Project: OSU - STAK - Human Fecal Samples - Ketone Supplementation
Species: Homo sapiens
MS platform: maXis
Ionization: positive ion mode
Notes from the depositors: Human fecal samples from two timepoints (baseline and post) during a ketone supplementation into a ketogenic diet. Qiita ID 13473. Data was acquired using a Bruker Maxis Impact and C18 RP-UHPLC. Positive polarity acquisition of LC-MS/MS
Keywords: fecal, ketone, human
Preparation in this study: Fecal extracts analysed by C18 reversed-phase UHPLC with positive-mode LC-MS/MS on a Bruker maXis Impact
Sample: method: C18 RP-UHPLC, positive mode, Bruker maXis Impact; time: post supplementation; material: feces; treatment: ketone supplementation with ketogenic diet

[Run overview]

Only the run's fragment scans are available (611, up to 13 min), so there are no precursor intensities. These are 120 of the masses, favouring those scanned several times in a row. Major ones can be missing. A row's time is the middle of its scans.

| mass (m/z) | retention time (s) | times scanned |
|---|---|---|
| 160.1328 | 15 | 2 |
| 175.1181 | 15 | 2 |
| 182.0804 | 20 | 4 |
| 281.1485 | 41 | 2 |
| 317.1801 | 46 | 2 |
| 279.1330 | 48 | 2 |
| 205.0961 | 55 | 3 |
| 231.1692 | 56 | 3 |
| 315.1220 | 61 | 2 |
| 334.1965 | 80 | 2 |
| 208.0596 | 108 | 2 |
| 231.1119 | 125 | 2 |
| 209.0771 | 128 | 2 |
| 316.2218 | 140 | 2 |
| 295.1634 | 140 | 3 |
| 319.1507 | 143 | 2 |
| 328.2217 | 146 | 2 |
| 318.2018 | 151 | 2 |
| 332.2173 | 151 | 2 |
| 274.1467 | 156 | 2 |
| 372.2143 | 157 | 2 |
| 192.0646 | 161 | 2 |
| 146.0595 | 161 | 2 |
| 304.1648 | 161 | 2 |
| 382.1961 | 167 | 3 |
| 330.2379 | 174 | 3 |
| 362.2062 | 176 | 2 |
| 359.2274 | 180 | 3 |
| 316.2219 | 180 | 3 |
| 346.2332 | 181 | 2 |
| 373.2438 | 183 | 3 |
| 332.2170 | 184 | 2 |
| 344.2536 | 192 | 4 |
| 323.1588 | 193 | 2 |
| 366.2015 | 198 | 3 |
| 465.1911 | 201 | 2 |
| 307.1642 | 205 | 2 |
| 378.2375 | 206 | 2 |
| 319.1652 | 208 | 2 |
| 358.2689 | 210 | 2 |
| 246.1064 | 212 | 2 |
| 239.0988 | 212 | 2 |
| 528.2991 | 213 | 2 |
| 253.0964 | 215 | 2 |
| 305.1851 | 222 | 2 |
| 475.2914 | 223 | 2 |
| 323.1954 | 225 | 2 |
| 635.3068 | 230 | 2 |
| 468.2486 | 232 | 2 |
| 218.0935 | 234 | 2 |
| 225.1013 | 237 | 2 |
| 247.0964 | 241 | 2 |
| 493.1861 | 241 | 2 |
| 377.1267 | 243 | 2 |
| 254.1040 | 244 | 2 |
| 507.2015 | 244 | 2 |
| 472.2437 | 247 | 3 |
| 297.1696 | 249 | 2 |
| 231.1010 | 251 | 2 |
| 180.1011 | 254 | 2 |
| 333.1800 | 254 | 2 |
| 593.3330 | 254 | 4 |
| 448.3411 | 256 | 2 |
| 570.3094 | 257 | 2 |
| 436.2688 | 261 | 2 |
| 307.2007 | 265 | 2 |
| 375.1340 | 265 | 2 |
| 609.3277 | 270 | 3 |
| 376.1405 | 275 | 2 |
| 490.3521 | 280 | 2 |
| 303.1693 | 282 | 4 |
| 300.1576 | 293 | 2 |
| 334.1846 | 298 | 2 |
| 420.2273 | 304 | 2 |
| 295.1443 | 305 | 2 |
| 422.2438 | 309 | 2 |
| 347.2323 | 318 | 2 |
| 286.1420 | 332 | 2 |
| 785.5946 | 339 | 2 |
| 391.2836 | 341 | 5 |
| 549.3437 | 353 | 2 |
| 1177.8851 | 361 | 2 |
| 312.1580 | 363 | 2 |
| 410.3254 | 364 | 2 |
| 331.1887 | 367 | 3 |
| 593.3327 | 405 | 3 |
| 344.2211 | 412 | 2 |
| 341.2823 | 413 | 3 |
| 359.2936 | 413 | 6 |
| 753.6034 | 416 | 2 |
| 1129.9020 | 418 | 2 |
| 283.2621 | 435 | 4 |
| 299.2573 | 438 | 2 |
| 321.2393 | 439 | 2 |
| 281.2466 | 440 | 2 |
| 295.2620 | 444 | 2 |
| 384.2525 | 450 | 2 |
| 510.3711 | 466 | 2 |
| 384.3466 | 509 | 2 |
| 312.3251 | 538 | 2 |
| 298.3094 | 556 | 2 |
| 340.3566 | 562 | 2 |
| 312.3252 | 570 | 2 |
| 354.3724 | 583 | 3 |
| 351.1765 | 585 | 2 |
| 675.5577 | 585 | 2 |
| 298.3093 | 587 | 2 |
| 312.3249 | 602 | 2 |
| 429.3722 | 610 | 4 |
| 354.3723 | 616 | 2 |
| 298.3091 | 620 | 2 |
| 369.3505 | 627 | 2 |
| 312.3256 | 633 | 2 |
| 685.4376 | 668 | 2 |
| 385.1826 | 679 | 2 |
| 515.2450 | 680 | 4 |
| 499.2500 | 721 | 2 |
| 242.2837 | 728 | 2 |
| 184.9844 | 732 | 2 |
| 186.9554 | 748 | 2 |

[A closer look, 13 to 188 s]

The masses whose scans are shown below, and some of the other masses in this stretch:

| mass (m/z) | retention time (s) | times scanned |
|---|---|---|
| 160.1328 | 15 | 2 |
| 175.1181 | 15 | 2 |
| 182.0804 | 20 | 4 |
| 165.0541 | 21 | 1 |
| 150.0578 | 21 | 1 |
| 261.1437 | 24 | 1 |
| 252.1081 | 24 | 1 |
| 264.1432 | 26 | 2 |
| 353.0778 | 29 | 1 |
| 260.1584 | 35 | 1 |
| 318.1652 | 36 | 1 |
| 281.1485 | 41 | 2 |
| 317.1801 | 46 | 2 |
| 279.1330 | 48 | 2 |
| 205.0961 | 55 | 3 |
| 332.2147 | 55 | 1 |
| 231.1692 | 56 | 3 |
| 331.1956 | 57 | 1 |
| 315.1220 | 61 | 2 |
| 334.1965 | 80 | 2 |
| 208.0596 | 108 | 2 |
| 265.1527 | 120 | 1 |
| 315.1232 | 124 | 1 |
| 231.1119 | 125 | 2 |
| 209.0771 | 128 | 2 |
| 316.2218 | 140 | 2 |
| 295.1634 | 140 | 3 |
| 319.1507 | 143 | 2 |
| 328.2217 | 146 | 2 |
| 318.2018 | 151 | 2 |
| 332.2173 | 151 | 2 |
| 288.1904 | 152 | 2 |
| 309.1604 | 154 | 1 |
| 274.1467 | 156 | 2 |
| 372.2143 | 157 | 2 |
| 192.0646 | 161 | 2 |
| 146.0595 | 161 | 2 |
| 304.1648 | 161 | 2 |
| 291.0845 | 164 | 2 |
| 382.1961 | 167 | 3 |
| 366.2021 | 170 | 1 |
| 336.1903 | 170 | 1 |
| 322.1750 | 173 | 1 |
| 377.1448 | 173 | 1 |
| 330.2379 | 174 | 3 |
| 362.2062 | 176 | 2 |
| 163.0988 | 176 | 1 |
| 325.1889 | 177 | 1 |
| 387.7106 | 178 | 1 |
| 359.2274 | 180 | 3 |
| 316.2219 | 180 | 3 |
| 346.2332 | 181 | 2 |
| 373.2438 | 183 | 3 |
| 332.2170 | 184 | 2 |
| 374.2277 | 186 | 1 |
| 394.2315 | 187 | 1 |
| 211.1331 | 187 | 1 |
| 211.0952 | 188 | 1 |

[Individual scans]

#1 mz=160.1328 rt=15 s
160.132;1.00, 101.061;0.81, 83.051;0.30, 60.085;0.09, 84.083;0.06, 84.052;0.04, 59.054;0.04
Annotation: Ion formula C8H18NO2+; adduct and structure open. This scan alone may not settle the call.

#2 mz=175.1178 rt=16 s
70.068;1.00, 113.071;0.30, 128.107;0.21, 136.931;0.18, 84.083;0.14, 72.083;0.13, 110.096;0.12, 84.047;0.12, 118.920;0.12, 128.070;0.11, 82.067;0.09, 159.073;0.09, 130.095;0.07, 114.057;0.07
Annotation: Ion formula C6H15N4O2+; adduct and structure open. This scan alone may not settle the call. Much of the strong signal is not assigned to this ion.

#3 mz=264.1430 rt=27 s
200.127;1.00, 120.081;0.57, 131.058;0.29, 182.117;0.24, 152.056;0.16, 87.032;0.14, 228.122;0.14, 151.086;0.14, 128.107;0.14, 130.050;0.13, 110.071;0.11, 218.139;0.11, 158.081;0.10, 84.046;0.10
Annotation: Best ion formula, uncertain: C11H22NO6+.
Assigned peaks:
  120.081: C8H10N+
  128.107: C7H14NO+
  130.050: C5H8NO3+
  152.056: C4H10NO5+
  158.081: C7H12NO3+
  182.117: C10H16NO2+
  200.127: C10H18NO3+ loss of CH2O2 + H2O
  218.139: C10H20NO4+ loss of CH2O2
  228.122: C11H18NO4+ loss of 2 H2O

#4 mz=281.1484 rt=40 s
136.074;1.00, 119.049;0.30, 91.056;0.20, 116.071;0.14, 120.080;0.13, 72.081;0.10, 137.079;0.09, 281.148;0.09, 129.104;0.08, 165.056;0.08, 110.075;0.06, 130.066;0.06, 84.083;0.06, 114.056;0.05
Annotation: Ion C14H21N2O4+, likely [M+H]+ of C14H20N2O4; structure open. Class: Carboxylic acids and derivatives. This scan alone may not settle the call.
Assigned peaks:
  72.081: C4H10N+
  119.049: C8H7O+
  120.080: C8H10N+
  130.066: C9H8N+
  136.074: C8H10NO+
  281.148: C14H21N2O4+ precursor
Possible structures for C14H20N2O4 [M+H]+ (probability):
  Tyrosyl-Valine, CC(C)C(NC(=O)C(N)Cc1ccc(O)cc1)C(=O)O (9%)
  CCCC(NC(=O)C(N)Cc1ccc(O)cc1)C(=O)O (in silico) (3%)
  other (88%)

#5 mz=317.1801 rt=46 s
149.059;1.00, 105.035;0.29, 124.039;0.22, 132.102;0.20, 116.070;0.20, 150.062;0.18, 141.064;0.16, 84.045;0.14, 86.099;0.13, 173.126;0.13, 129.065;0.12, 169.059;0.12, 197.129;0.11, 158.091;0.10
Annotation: Best ion formula, uncertain: C13H25N4O5+. The call may need more than this one scan.
Assigned peaks:
  116.070: C5H10NO2+
  124.039: C6H6NO2+
  129.065: C5H9N2O2+
  132.102: C6H14NO2+
  149.059: C9H9O2+
  158.091: C6H12N3O2+
  197.129: C10H17N2O2+
Possible structures for C13H24N4O5 [M+H]+ (probability):
  Gln-Ala-Val, CC(NC(=O)C(N)CCC(N)=O)C(=O)NC(C(=O)O)C(C)C (30%)
  other (70%)

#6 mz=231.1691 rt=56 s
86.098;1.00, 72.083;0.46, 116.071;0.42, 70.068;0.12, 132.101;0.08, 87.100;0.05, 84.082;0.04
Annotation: Ion formula C11H23N2O3+; adduct and structure open. This scan alone may not settle the call.

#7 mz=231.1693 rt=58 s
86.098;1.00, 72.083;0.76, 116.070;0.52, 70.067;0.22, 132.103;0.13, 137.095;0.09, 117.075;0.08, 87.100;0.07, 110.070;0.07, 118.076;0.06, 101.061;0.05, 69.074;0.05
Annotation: Ion formula C11H23N2O3+; adduct and structure open. This scan alone may not settle the call. Much of the strong signal is not assigned to this ion.

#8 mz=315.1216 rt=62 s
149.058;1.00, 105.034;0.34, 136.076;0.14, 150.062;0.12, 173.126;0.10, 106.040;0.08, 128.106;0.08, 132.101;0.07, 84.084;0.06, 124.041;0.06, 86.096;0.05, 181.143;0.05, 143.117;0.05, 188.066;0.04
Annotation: [M+H]+ of C18H18O5, probably Diethylene glycol dibenzoate, O=C(OCCOCCOC(=O)c1ccccc1)c1ccccc1.
Assigned peaks:
  149.058: C9H9O2+ (piece *CCOC(=O)c1ccccc1)
Possible structures for C18H18O5 [M+H]+ (probability):
  Diethylene glycol dibenzoate, O=C(OCCOCCOC(=O)c1ccccc1)c1ccccc1 (78%)
  other (22%)

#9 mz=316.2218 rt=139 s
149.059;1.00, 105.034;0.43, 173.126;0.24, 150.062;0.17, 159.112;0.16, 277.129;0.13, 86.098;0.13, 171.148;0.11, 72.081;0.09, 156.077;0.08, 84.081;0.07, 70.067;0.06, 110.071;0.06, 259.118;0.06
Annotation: Best ion formula, uncertain: C15H30N3O4+. The call may need more than this one scan.
Assigned peaks:
  72.081: C4H10N+
  84.081: C5H10N+
  105.034: C7H5O+
  110.071: C5H8N3+
  149.059: C9H9O2+
  156.077: C6H10N3O2+
  159.112: C7H15N2O2+

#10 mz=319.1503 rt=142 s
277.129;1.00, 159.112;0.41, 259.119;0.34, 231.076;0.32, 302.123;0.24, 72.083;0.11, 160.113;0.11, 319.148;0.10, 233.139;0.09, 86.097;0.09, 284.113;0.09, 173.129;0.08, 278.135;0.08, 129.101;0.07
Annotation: Best ion formula, uncertain: C14H19N6O3+. This scan alone may not settle the call.
Assigned peaks:
  86.097: C5H12N+
  129.101: C6H13N2O+
  159.112: C7H15N2O2+
  231.076: C12H11N2O3+ loss of C2H8N4
  233.139: C12H17N4O+ loss of C2H2N2O2
  259.119: C13H15N4O2+ loss of CH4N2O
  277.129: C13H17N4O3+ loss of CH2N2
  284.113: C14H14N5O2+ loss of H2O + NH3
  302.123: C14H16N5O3+ loss of NH3
  319.148: C14H19N6O3+ precursor

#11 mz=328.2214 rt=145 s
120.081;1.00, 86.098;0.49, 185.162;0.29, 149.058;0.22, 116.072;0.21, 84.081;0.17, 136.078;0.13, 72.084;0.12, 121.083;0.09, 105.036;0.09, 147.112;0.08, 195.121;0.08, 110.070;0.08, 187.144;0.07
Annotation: Ion C16H30N3O4+, likely [M+H]+ of C16H29N3O4; structure open. Class: Carboxylic acids and derivatives. This scan alone may not settle the call.
Assigned peaks:
  84.081: C5H10N+
  120.081: C8H10N+
  147.112: C6H15N2O2+
  149.058: C7H7N3O+•
  187.144: C9H19N2O2+
Possible structures for C16H29N3O4 [M+H]+ (probability):
  Ile-Val-Pro, CCC(C)C(N)C(=O)NC(C(=O)N1CCCC1C(=O)O)C(C)C (9%)
  Val-Ile-Pro, CCC(C)C(NC(=O)C(N)C(C)C)C(=O)N1CCCC1C(=O)O (7%)
  Leu-Val-Pro, CC(C)CC(N)C(=O)NC(C(=O)N1CCCC1C(=O)O)C(C)C (5%)
  Val-Leu-Pro, CC(C)CC(NC(=O)C(N)C(C)C)C(=O)N1CCCC1C(=O)O (3%)
  other (76%)

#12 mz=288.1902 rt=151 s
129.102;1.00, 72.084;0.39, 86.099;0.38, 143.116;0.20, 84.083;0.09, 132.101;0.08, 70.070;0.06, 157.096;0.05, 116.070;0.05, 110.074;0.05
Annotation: Ion C13H26N3O4+, likely [M+H]+ of C13H25N3O4; structure open. This scan alone may not settle the call.
Assigned peaks:
  116.070: C5H10NO2+
  129.102: C6H13N2O+
  132.101: C6H14NO2+
  157.096: C7H13N2O2+
Possible structures for C13H25N3O4 [M+H]+ (probability):
  Gly-Ile-Val, CCC(C)C(NC(=O)CN)C(=O)NC(C(=O)O)C(C)C (7%)
  Gly-Val-Ile, CCC(C)C(NC(=O)C(NC(=O)CN)C(C)C)C(=O)O (5%)
  other (88%)

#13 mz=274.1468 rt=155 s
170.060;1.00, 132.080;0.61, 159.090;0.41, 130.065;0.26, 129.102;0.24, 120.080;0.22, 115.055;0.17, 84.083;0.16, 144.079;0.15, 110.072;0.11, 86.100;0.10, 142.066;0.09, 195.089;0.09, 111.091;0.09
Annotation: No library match. Formula: undetermined.

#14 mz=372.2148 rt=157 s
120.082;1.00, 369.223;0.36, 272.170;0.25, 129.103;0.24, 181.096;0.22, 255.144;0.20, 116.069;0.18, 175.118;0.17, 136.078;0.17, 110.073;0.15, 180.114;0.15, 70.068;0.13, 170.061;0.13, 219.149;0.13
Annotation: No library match. Formula: undetermined. Low-mass fragments fit 129.103 C6H13N2O+.

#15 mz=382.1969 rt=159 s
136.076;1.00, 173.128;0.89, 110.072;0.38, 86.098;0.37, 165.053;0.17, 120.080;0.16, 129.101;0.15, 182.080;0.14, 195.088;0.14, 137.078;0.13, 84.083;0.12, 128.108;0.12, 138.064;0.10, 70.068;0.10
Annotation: Tentatively Leu-Tyr-Ser, CC(C)CC(N)C(=O)NC(Cc1ccc(O)cc1)C(=O)NC(CO)C(=O)O or a related isomer (C18H27N3O6, [M+H]+).
Assigned peaks:
  110.072: C5H8N3+
  120.080: C8H10N+
  129.101: C6H13N2O+
  136.076: C8H10NO+
  165.053: C7H7N3O2+•
  173.128: C8H17N2O2+
  182.080: C9H12NO3+
  195.088: C10H13NO3+•

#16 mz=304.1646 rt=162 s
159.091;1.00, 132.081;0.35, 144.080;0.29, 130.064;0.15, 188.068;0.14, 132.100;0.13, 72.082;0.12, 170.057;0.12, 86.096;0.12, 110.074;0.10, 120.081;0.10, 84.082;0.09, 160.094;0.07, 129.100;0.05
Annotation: [M+H]+ of C16H21N3O3; probably tryptophylvaline, CC(C)C(NC(=O)C(N)Cc1c[nH]c2ccccc12)C(=O)O or a near isomer. Class: Carboxylic acids and derivatives.
Assigned peaks:
  86.096: C5H12N+
  120.081: C8H10N+
  130.064: C9H8N+
  132.081: C9H10N+
  144.080: C10H10N+
  159.091: C10H11N2+

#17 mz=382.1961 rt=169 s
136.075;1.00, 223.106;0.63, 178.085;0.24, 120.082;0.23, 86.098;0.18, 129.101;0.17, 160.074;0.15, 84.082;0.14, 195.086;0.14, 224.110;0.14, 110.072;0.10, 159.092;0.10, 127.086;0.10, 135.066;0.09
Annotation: Ion C18H28N3O6+, likely [M+H]+ of C18H27N3O6; structure open.
Assigned peaks:
  110.072: C5H8N3+
  127.086: C6H11N2O+
  129.101: C6H13N2O+
  136.075: C8H10NO+
  159.092: C10H11N2+
  178.085: C10H12NO2+
  195.086: C7H15O6+
  223.106: C11H15N2O3+
Possible structures for C18H27N3O6 [M+H]+ (probability):
  Ser-Tyr-Leu, CC(C)CC(NC(=O)C(Cc1ccc(O)cc1)NC(=O)C(N)CO)C(=O)O (8%)
  Ser-Tyr-Ile, CCC(C)C(NC(=O)C(Cc1ccc(O)cc1)NC(=O)C(N)CO)C(=O)O (7%)
  Tyr-Ser-Leu, CC(C)CC(NC(=O)C(CO)NC(=O)C(N)Cc1ccc(O)cc1)C(=O)O (3%)
  other (82%)

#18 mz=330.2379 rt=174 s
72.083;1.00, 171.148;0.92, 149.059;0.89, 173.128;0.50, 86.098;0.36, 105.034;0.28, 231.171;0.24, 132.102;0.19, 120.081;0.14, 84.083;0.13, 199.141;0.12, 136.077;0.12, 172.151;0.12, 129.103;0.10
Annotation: Ion C16H32N3O4+, likely [M+H]+ of C16H31N3O4; structure open. This scan alone may not settle the call.
Assigned peaks:
  120.081: C8H10N+
  129.103: C6H13N2O+
  132.102: C6H14NO2+
  149.059: C9H9O2+
  171.148: C9H19N2O+
  173.128: C8H17N2O2+
  231.171: C14H21N3+•
Possible structures for C16H31N3O4 [M+H]+ (probability):
  Val-Val-Ile, CCC(C)C(NC(=O)C(NC(=O)C(N)C(C)C)C(C)C)C(=O)O (6%)
  Val-Val-Leu, CC(C)CC(NC(=O)C(NC(=O)C(N)C(C)C)C(C)C)C(=O)O (4%)
  other (90%)

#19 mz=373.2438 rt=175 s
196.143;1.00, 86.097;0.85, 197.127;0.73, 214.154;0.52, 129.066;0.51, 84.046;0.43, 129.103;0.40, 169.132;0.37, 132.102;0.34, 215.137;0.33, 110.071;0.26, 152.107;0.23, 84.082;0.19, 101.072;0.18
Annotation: Ion formula C17H33N4O5+; adduct and structure open.
Assigned peaks:
  110.071: C5H8N3+
  129.066: C5H9N2O2+
  129.103: C6H13N2O+
  132.102: C6H14NO2+
  152.107: C9H14NO+
  197.127: C10H17N2O2+
  214.154: C10H20N3O2+
  215.137: C10H19N2O3+

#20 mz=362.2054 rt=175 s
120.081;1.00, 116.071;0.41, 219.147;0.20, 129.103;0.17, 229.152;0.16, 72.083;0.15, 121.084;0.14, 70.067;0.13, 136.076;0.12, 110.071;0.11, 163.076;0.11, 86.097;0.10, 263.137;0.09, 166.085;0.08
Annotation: Best ion formula, uncertain: C19H28N3O4+. Class: Carboxylic acids and derivatives.
Assigned peaks:
  86.097: C5H12N+
  110.071: C5H8N3+
  116.071: C5H10NO2+
  120.081: C8H10N+
  129.103: C6H13N2O+
  136.076: C8H10NO+
  163.076: C10H11O2+
  219.147: C13H19N2O+
Possible structures for C19H27N3O4 [M+H]+ (probability):
  Val-Phe-Pro, CC(C)C(N)C(=O)NC(Cc1ccccc1)C(=O)N1CCCC1C(=O)O (18%)
  Phe-Val-Pro, CC(C)C(NC(=O)C(N)Cc1ccccc1)C(=O)N1CCCC1C(=O)O (9%)
  CCCC(N)C(=O)NC(Cc1ccccc1)C(=O)N1CCCC1C(=O)O (in silico) (6%)
  other (67%)

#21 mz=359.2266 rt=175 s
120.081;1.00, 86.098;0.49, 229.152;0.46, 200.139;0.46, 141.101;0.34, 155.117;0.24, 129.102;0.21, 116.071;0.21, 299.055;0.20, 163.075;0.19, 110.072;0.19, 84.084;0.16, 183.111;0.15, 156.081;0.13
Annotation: Best ion formula, uncertain: C16H31N4O5+.
Assigned peaks:
  110.072: C5H8N3+
  116.071: C5H10NO2+
  120.081: C8H10N+
  129.102: C6H13N2O+
  141.101: C7H13N2O+
  155.117: C8H15N2O+
  156.081: C11H10N+
  163.075: C10H11O2+
  200.139: C9H18N3O2+

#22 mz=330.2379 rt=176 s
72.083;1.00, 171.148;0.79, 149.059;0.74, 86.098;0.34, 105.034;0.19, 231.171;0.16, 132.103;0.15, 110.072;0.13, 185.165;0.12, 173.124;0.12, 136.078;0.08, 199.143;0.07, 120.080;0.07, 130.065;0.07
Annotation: Ion formula C16H32N3O4+; adduct and structure open.
Assigned peaks:
  105.034: C7H5O+
  120.080: C8H10N+
  130.065: C9H8N+
  149.059: C9H9O2+
  171.148: C9H19N2O+
  185.165: C10H21N2O+
  199.143: C10H19N2O2+
  231.171: C11H23N2O3+ loss of C5H9NO

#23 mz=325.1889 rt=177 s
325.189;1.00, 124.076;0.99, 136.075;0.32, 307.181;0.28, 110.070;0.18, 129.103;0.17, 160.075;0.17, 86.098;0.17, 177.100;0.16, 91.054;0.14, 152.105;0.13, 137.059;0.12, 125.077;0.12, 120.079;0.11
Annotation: Best ion formula, uncertain: C20H25N2O2+.
Assigned peaks:
  91.054: C7H7+
  124.076: C7H10NO+
  136.075: C8H10NO+
  137.059: C8H9O2+
  160.075: C10H10NO+
  307.181: C20H23N2O+ loss of H2O
  325.189: C20H25N2O2+ precursor

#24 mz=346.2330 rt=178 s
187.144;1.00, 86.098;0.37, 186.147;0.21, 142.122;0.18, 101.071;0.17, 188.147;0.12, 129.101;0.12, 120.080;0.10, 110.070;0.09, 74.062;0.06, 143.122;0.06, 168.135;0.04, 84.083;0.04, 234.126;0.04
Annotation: Ion C16H32N3O5+, likely [M+H]+ of C16H31N3O5; structure open. Class: Polypeptides.
Assigned peaks:
  101.071: C4H9N2O+
  110.070: C5H8N3+
  120.080: C8H10N+
  129.101: C6H13N2O+
  142.122: C8H16NO+
  186.147: C10H20NO2+
  187.144: C9H19N2O2+
Possible structures for C16H31N3O5 [M+H]+ (probability):
  Thr-Ile-Leu, CCC(C)C(NC(=O)C(N)C(C)O)C(=O)NC(CC(C)C)C(=O)O (10%)
  Thr-Ile-Ile, CCC(C)C(NC(=O)C(NC(=O)C(N)C(C)O)C(C)CC)C(=O)O (8%)
  Thr-Leu-Ile, CCC(C)C(NC(=O)C(CC(C)C)NC(=O)C(N)C(C)O)C(=O)O (5%)
  Thr-Leu-Leu, CC(C)CC(NC(=O)C(CC(C)C)NC(=O)C(N)C(C)O)C(=O)O (4%)
  other (73%)

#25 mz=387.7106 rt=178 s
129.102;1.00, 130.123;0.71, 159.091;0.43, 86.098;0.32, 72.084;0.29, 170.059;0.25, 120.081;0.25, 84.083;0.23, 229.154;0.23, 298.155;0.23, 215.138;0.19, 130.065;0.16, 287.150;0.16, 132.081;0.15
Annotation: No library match. Formula: undetermined. Low-mass fragments fit 159.091 C10H11N2+, 132.081 C9H10N+, 130.123 C7H16NO+, 130.065 C9H8N+, 129.102 C6H13N2O+, 120.081 C8H10N+. Often a marker: 159.091 (tryptophan immonium), 130.065 (indole methylene), 120.081 (phenylalanine immonium); isomers are possible.

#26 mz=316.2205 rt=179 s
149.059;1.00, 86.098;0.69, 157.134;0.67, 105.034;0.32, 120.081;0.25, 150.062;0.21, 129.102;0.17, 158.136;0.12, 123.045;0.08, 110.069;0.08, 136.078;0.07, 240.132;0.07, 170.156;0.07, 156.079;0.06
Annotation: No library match. Formula: undetermined.

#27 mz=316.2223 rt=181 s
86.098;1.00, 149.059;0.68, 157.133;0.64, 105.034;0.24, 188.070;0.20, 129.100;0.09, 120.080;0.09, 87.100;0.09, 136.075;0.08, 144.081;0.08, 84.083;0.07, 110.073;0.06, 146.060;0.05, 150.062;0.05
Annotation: Ion C15H30N3O4+, likely [M+H]+ of C15H29N3O4; structure open.

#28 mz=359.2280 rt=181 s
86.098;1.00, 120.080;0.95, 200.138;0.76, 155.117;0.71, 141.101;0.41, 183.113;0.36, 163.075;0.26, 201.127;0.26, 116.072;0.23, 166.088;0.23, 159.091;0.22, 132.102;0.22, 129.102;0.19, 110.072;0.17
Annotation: Ion formula C16H31N4O5+; adduct and structure open. Class: Polypeptides.
Assigned peaks:
  110.072: C5H8N3+
  120.080: C8H10N+
  129.102: C6H13N2O+
  132.102: C6H14NO2+
  141.101: C7H13N2O+
  155.117: C8H15N2O+
  159.091: C10H11N2+
  163.075: C10H11O2+
  183.113: C9H15N2O2+
  200.138: C9H18N3O2+
  201.127: C14H17O+

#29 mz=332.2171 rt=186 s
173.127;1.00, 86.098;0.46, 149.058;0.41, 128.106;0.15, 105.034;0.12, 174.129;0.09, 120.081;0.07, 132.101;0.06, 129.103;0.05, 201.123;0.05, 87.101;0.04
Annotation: Ion C15H30N3O5+, likely [M+H]+ of C15H29N3O5; structure open. Class: Carboxylic acids and derivatives.
Assigned peaks:
  120.081: C8H10N+
  128.106: C7H14NO+
  132.101: C6H14NO2+
  149.058: C7H7N3O+•
  173.127: C8H17N2O2+
  201.123: C9H17N2O3+
Possible structures for C15H29N3O5 [M+H]+ (probability):
  Ser-Ile-Ile, CCC(C)C(NC(=O)C(NC(=O)C(N)CO)C(C)CC)C(=O)O (16%)
  Ser-Ile-Leu, CCC(C)C(NC(=O)C(N)CO)C(=O)NC(CC(C)C)C(=O)O (10%)
  Ser-Leu-Leu, CC(C)CC(NC(=O)C(CC(C)C)NC(=O)C(N)CO)C(=O)O (4%)
  Ser-Leu-Ile, CCC(C)C(NC(=O)C(CC(C)C)NC(=O)C(N)CO)C(=O)O (4%)
  other (66%)

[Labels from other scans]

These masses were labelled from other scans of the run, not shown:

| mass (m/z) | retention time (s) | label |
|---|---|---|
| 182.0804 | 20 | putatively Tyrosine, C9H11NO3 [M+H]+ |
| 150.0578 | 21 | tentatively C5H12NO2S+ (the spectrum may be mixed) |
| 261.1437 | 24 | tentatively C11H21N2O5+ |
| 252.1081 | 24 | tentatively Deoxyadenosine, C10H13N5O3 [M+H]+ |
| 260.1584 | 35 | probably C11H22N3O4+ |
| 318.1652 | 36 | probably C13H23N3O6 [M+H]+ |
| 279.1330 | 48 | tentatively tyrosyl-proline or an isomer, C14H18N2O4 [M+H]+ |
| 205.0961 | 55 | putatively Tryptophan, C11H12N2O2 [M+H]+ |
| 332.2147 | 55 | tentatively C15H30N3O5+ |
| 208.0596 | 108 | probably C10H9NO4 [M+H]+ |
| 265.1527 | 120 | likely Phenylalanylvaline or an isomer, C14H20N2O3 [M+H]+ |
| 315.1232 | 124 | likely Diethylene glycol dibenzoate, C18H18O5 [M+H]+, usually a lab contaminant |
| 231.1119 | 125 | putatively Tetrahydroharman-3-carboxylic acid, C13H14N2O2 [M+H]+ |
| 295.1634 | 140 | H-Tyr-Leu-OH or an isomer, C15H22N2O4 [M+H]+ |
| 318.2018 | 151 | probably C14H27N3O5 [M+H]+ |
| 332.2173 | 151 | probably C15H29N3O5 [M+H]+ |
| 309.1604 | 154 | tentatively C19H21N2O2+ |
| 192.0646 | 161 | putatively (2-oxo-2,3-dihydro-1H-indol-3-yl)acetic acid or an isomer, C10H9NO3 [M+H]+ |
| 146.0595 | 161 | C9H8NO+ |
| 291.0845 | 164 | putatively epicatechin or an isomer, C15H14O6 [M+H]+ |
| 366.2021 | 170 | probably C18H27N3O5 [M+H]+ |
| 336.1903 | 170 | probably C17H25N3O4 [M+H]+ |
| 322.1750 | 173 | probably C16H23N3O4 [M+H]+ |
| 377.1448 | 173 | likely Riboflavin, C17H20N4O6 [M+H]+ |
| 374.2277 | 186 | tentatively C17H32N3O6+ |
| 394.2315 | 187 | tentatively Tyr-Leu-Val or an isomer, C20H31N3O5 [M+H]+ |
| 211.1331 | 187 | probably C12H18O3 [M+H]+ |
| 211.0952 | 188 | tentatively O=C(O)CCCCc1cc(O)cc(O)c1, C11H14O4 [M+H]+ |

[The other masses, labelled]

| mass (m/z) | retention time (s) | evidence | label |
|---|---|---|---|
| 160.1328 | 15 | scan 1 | probably C8H18NO2+ |
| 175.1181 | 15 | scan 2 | probably C6H15N4O2+ (the spectrum may be mixed) |
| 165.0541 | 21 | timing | probably [M+H-NH3]+ of the molecule that gives 182.0804 (putatively Tyrosine) |
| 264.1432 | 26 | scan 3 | tentatively C11H22NO6+ |
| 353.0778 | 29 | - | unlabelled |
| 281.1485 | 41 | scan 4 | probably C14H20N2O4 [M+H]+ |
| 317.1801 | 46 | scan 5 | tentatively C13H25N4O5+ |
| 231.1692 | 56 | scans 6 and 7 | probably C11H23N2O3+ |
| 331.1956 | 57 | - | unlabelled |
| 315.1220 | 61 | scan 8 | likely Diethylene glycol dibenzoate, C18H18O5 [M+H]+, usually a lab contaminant |
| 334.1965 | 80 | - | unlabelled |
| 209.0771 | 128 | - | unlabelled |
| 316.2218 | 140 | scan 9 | tentatively C15H30N3O4+ |
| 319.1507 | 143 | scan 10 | tentatively C14H19N6O3+ |
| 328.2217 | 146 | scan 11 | probably C16H29N3O4 [M+H]+ |
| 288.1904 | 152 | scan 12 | probably C13H25N3O4 [M+H]+ |
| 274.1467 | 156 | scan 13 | unlabelled |
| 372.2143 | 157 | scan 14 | unlabelled |
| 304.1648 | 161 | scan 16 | likely tryptophylvaline or an isomer, C16H21N3O3 [M+H]+ |
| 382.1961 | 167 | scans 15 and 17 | tentatively Leu-Tyr-Ser or an isomer, C18H27N3O6 [M+H]+ |
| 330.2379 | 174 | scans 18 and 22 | probably C16H31N3O4 [M+H]+ |
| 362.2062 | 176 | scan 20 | tentatively C19H28N3O4+ |
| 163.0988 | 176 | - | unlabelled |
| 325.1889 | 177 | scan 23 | tentatively C20H25N2O2+ |
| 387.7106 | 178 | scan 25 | unlabelled |
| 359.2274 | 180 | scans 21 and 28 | tentatively C16H31N4O5+ |
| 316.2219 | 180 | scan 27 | probably C15H29N3O4 [M+H]+ |
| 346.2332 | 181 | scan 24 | probably C16H31N3O5 [M+H]+ |
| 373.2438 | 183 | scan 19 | C17H33N4O5+ |
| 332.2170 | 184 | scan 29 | probably C15H29N3O5 [M+H]+ |

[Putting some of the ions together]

- At 20 s, 2 masses probably come from one molecule, putatively Tyrosine (C9H11NO3): 182.0804 [M+H]+ and 165.0541 [M+H-NH3]+.